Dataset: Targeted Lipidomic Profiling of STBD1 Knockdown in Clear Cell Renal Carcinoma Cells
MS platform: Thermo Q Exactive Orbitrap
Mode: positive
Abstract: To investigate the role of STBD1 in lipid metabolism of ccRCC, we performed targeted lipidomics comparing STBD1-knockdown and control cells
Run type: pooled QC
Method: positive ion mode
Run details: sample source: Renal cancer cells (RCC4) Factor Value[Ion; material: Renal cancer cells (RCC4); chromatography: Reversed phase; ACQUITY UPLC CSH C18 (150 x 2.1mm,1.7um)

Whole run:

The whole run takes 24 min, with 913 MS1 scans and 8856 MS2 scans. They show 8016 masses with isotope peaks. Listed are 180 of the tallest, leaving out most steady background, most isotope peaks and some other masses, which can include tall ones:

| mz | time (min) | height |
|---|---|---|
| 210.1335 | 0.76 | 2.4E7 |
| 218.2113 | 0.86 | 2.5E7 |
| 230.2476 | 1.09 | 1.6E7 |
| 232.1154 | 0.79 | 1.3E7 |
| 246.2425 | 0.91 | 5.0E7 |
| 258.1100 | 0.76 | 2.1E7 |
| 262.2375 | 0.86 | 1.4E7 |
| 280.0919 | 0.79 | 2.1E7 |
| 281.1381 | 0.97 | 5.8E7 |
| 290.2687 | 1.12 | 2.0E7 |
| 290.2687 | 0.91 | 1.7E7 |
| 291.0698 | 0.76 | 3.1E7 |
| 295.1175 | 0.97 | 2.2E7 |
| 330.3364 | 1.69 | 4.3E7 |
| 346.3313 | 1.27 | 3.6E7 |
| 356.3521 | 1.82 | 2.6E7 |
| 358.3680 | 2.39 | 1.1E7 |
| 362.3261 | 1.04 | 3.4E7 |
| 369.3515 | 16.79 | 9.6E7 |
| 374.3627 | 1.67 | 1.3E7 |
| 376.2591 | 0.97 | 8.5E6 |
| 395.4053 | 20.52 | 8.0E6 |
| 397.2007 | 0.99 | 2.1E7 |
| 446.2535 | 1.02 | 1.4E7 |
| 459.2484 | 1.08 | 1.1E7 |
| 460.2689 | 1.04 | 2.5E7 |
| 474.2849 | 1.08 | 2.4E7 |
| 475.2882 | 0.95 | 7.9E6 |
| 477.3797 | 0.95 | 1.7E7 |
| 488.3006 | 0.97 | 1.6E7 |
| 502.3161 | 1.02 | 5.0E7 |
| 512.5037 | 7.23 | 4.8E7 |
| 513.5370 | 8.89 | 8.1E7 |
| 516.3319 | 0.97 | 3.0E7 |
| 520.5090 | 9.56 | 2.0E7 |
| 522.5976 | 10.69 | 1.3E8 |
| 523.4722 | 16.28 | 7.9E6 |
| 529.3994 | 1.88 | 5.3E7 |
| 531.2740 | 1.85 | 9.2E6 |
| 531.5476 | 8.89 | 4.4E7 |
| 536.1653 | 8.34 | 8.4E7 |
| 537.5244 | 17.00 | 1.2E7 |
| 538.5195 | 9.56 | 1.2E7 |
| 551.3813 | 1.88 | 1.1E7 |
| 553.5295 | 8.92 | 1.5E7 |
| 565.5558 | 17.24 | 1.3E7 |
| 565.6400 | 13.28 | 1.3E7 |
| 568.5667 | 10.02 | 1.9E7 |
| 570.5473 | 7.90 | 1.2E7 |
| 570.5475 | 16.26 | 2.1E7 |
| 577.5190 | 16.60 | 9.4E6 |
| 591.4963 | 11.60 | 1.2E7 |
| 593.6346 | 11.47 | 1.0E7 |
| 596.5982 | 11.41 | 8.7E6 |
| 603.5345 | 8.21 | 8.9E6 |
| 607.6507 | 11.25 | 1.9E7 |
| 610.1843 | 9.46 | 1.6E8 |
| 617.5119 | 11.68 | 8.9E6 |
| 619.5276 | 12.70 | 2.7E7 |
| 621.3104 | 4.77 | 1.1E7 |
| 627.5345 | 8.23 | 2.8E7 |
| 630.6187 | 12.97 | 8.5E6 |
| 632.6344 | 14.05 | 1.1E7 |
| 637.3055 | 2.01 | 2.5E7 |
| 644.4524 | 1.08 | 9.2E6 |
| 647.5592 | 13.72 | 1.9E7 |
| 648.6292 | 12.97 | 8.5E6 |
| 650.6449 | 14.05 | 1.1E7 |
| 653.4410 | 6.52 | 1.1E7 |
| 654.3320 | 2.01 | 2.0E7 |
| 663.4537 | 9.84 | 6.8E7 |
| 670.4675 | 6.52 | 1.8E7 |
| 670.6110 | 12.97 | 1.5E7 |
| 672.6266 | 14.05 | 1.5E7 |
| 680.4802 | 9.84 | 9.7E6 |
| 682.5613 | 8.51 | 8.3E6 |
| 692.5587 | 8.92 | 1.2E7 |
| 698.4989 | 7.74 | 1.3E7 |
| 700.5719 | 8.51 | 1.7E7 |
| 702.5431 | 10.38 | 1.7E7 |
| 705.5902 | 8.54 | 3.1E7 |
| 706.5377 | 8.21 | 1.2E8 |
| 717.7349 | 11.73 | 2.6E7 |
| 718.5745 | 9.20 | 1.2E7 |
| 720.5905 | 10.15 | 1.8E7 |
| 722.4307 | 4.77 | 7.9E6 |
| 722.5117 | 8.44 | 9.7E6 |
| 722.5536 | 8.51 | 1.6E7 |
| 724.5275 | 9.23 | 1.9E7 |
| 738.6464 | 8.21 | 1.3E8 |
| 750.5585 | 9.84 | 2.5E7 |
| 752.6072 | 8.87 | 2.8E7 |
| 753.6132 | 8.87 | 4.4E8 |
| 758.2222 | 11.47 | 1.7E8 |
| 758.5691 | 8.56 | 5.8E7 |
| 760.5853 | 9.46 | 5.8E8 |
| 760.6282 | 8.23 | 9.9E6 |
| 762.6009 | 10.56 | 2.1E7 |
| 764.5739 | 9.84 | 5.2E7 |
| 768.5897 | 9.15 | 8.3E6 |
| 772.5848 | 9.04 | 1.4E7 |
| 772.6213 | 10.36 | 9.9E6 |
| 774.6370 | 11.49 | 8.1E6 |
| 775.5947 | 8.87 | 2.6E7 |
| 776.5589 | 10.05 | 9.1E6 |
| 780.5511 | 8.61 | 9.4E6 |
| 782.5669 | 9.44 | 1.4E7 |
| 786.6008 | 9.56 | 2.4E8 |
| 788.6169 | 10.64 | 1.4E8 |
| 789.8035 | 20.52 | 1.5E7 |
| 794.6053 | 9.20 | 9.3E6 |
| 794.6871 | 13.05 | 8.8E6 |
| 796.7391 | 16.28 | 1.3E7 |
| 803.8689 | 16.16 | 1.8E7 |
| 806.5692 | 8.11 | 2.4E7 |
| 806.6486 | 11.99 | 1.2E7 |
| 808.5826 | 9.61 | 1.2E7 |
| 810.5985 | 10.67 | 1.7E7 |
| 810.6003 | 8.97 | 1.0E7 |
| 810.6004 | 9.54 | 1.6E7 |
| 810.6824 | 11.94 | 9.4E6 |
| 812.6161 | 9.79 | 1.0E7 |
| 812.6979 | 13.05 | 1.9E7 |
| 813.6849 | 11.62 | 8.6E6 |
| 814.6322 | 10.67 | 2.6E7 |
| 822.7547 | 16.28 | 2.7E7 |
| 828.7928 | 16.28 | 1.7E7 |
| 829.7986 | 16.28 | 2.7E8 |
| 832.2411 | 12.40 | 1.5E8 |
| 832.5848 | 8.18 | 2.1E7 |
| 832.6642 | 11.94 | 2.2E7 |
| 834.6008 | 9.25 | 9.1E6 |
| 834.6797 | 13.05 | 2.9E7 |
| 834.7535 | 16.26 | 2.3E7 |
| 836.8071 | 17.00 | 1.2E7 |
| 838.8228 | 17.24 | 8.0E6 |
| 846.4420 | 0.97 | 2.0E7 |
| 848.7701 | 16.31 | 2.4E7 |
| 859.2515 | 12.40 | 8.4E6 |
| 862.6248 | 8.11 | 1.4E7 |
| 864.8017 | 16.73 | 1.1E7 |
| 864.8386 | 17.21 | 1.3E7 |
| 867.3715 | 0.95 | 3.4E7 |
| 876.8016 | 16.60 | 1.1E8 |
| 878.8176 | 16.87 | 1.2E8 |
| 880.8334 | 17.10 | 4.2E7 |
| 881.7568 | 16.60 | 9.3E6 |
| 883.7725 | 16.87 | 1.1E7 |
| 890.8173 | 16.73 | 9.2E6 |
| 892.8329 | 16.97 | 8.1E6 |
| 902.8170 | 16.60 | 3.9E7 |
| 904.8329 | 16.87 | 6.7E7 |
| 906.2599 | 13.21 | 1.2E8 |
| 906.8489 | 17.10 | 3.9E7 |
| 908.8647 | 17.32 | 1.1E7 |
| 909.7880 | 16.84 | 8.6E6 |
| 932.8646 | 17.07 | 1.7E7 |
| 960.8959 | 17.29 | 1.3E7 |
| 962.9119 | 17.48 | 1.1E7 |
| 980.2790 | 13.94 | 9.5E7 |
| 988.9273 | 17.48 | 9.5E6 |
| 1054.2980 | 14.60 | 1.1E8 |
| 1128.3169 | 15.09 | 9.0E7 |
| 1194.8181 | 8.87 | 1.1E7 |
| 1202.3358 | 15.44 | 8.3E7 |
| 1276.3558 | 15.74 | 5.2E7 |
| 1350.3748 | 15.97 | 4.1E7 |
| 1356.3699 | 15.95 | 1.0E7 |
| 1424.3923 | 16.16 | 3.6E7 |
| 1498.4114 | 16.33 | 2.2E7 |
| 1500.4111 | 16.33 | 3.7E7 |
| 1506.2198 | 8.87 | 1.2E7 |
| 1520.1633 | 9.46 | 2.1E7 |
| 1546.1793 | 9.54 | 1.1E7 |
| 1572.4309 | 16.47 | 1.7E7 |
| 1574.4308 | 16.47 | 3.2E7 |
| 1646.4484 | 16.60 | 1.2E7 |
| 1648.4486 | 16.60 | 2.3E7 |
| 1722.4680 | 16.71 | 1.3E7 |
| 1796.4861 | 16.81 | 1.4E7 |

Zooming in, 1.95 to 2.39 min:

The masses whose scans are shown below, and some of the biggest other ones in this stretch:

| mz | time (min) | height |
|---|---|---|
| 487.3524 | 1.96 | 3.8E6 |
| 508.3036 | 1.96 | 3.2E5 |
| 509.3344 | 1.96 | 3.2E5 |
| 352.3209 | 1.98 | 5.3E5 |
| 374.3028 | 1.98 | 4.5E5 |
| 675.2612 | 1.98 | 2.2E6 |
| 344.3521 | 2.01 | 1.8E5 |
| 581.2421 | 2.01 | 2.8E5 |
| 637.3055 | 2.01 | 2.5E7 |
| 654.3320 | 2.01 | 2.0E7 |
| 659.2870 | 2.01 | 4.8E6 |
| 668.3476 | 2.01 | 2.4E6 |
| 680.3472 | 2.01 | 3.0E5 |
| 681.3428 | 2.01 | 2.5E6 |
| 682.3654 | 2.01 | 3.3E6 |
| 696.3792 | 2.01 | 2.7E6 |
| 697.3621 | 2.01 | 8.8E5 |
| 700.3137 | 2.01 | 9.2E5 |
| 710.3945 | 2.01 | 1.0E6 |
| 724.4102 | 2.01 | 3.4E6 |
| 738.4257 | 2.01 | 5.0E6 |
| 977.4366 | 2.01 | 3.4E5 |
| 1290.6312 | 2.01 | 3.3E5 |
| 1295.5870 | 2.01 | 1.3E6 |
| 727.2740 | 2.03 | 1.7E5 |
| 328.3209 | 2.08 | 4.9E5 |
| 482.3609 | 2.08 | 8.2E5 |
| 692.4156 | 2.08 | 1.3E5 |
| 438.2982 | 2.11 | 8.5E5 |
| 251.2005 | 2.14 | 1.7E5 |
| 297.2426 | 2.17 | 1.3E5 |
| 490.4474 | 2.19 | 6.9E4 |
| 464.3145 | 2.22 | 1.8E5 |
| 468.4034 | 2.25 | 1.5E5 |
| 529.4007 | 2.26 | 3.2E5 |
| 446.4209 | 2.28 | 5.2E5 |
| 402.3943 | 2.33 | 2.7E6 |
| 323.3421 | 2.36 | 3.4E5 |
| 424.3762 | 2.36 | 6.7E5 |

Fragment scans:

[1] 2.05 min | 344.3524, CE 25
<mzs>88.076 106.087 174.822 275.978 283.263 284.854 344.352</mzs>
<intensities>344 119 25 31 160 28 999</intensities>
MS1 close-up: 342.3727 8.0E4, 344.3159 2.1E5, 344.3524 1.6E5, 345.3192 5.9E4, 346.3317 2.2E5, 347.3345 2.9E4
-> Composition C21H46NO2+; not identified further.

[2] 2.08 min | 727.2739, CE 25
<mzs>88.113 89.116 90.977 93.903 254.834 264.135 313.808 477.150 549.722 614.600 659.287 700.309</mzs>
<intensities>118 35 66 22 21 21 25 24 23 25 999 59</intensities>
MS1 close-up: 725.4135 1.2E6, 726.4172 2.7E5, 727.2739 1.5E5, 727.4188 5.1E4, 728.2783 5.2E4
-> By mass alone: 88.113 C5H14N+. Ranked ion formulas (unconfirmed): C40H40N4NaO8+, score 0.11.

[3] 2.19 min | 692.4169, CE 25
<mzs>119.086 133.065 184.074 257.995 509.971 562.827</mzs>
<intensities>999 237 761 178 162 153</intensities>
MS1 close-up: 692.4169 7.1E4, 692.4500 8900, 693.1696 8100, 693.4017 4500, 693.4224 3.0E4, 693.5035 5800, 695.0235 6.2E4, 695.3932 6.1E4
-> By mass alone: 133.065 C9H9O+, 119.086 C9H11+.

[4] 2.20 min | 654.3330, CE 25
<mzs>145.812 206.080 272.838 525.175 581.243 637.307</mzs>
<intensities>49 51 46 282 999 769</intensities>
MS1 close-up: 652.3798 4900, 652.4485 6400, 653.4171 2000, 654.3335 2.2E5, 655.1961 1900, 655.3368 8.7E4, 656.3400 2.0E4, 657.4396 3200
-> Best ion formula, uncertain: C33H54NO8P2+.

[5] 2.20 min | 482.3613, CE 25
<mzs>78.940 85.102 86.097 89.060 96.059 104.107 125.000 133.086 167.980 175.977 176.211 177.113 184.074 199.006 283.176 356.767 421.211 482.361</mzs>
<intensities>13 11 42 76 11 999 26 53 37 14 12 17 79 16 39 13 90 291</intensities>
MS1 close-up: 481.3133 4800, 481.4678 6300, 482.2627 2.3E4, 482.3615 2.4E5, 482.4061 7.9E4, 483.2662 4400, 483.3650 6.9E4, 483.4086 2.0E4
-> Tentatively the lipid LPC O-16:0 (C24H52NO6P, [M+H]+).

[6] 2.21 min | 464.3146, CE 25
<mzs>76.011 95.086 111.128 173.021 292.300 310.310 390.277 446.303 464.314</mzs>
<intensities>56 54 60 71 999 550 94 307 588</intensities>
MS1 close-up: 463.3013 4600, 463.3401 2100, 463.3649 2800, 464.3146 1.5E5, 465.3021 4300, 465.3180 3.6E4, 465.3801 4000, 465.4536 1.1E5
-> Composition C23H47NO6P+; not identified further.

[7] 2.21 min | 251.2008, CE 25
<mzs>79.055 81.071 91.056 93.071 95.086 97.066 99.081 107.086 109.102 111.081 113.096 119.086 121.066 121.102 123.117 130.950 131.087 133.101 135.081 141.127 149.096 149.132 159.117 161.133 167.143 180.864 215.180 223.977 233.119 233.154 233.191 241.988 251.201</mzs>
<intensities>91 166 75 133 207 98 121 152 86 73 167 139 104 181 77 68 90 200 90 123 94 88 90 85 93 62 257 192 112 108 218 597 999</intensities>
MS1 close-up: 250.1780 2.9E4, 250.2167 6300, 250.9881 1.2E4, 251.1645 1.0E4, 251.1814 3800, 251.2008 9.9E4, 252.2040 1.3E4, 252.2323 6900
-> Losses from the precursor: H2O to 233.191, 2 H2O to 215.180. Assigned ions: 233.191 C16H25O+, 215.180 C16H23+. Composition C16H27O2+; not identified further.

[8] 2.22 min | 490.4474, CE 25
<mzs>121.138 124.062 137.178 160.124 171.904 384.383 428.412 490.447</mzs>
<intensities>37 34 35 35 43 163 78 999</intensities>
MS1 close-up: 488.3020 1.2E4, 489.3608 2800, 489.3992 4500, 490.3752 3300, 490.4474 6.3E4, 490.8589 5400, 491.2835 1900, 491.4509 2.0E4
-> Composition C28H60NO5+; not identified further. This scan alone may not settle the call.

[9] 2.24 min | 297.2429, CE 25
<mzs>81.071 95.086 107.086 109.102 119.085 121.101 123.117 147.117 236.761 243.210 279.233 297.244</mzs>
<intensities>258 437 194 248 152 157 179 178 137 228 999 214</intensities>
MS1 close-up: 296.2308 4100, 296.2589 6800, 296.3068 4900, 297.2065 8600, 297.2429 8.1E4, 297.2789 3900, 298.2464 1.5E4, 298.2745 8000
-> Fragments: 279.233 C18H31O2+, 95.086 C7H11+, 81.071 C6H9+. Composition C18H33O3+; not identified further.

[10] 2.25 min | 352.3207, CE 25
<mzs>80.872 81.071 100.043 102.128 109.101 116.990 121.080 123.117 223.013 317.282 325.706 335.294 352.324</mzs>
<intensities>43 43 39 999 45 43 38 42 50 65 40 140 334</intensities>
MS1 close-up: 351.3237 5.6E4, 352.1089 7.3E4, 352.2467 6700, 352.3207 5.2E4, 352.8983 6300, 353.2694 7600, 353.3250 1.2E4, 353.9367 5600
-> Composition C22H42NO2+; not identified further. This scan alone may not settle the call. The spectrum may be mixed.

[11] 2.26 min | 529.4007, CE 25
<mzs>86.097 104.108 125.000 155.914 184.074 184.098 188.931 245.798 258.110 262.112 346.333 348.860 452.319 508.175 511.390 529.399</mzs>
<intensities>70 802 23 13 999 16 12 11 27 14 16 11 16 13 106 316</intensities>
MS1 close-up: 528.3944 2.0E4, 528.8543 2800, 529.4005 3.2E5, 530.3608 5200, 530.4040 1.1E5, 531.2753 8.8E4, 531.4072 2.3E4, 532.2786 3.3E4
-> Ranked ion formulas (unconfirmed): C32H53N2O4+, score 0.90. Top candidate: [M+H]+ of C32H52N2O4. If C32H53N2O4+: fragments: 104.108 C5H14NO+, 86.097 C5H12N+.

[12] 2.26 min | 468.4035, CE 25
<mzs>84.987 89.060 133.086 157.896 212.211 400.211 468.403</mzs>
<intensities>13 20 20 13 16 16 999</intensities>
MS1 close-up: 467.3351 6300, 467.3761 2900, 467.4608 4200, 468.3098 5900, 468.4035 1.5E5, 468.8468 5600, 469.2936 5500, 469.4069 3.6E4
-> Composition C26H55NNaO4+; not identified further. This ion alone may not settle the call.

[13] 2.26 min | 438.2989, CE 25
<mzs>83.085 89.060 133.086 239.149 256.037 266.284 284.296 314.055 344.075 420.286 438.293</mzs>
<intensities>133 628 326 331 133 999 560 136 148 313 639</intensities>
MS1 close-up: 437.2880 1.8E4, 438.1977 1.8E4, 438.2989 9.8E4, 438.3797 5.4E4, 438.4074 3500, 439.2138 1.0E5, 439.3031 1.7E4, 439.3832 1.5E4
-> By mass alone: 133.086 C6H13O3+, 89.060 C4H9O2+. Often a marker: 133.086 (polyethylene glycol unit), 89.060 (polyethylene glycol unit); isomers are possible.

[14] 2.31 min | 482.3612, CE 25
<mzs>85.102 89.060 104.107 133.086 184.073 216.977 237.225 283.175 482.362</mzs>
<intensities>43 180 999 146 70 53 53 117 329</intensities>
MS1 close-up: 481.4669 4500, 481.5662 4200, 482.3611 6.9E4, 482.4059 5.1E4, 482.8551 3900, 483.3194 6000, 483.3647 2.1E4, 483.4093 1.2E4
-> Fragment formulas: 184.073 C5H15NO4P+, 104.107 C5H14NO+, 85.102 C6H13+. Tentatively the lipid LPC O-16:0 (C24H52NO6P, [M+H]+).

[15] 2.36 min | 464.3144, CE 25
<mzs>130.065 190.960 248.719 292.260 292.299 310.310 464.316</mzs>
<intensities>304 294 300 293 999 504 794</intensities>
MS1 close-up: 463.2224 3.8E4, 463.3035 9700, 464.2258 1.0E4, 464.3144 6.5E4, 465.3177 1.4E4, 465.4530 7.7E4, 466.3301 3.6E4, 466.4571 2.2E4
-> Composition C23H47NO6P+; not identified further. This scan alone may not settle the call.

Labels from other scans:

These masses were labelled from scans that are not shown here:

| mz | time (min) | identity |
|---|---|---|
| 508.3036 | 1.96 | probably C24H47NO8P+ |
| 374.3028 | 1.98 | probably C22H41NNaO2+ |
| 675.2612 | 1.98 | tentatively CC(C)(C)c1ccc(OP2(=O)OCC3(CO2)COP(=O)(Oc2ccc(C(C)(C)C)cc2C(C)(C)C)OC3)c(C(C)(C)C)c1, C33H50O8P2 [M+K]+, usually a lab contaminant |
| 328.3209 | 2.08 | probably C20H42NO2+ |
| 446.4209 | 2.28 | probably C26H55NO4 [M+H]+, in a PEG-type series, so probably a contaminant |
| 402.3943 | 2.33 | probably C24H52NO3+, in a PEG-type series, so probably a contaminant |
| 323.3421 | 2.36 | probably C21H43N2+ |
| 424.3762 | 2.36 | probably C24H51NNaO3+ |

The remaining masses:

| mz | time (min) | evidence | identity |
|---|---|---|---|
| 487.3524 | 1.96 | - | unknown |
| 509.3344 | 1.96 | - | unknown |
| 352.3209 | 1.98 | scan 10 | probably C22H42NO2+ (the spectrum may be mixed) |
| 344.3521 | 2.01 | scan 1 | C21H46NO2+ |
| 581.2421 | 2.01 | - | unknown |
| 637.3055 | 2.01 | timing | probably [M+H]+ of the molecule that gives 675.2612 (C33H50O8P2), usually a lab contaminant |
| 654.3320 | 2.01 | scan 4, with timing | probably [M+NH4]+ of the molecule that gives 675.2612 (C33H50O8P2), usually a lab contaminant |
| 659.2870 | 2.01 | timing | probably [M+Na]+ of the molecule that gives 675.2612 (C33H50O8P2), usually a lab contaminant |
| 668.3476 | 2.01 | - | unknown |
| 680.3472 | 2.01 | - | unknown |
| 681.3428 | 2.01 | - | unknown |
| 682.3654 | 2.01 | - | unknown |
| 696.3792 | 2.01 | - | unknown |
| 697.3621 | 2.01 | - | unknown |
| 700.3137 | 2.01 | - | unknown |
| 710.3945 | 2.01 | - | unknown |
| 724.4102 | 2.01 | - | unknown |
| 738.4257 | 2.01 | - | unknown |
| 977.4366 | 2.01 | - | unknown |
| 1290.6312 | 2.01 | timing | probably [2M+NH4]+ of the molecule that gives 675.2612 (C33H50O8P2), usually a lab contaminant |
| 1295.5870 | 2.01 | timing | probably [2M+Na]+ of the molecule that gives 675.2612 (C33H50O8P2), usually a lab contaminant |
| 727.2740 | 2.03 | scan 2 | unknown |
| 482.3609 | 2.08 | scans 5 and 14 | tentatively LPC O-16:0, C24H52NO6P [M+H]+ |
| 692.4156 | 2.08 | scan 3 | unknown |
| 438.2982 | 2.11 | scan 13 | unknown |
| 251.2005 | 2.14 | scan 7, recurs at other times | C16H27O2+ (perhaps background, or a peak's tail) |
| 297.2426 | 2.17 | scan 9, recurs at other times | C18H33O3+ (perhaps background, or a peak's tail) |
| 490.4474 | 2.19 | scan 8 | probably C28H60NO5+ |
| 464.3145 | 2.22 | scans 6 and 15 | probably C23H47NO6P+ |
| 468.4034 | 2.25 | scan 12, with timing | probably [M+Na]+ of the molecule that gives 446.4209 (C26H55NO4), in a PEG-type series, so probably a contaminant |
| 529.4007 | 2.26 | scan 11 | unknown |

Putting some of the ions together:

- At 1.98 min, 6 masses probably come from one molecule, tentatively CC(C)(C)c1ccc(OP2(=O)OCC3(CO2)COP(=O)(Oc2ccc(C(C)(C)C)cc2C(C)(C)C)OC3)c(C(C)(C)C)c1 (C33H50O8P2), usually a lab contaminant: 675.2612 [M+K]+, 637.3055 [M+H]+, 659.2870 [M+Na]+, 654.3320 [M+NH4]+, 1295.5870 [2M+Na]+ and 1290.6312 [2M+NH4]+.
- At 2.28 min, 2 masses probably come from one molecule, C26H55NO4, in a PEG-type series, so probably a contaminant: 446.4209 [M+H]+ and 468.4034 [M+Na]+.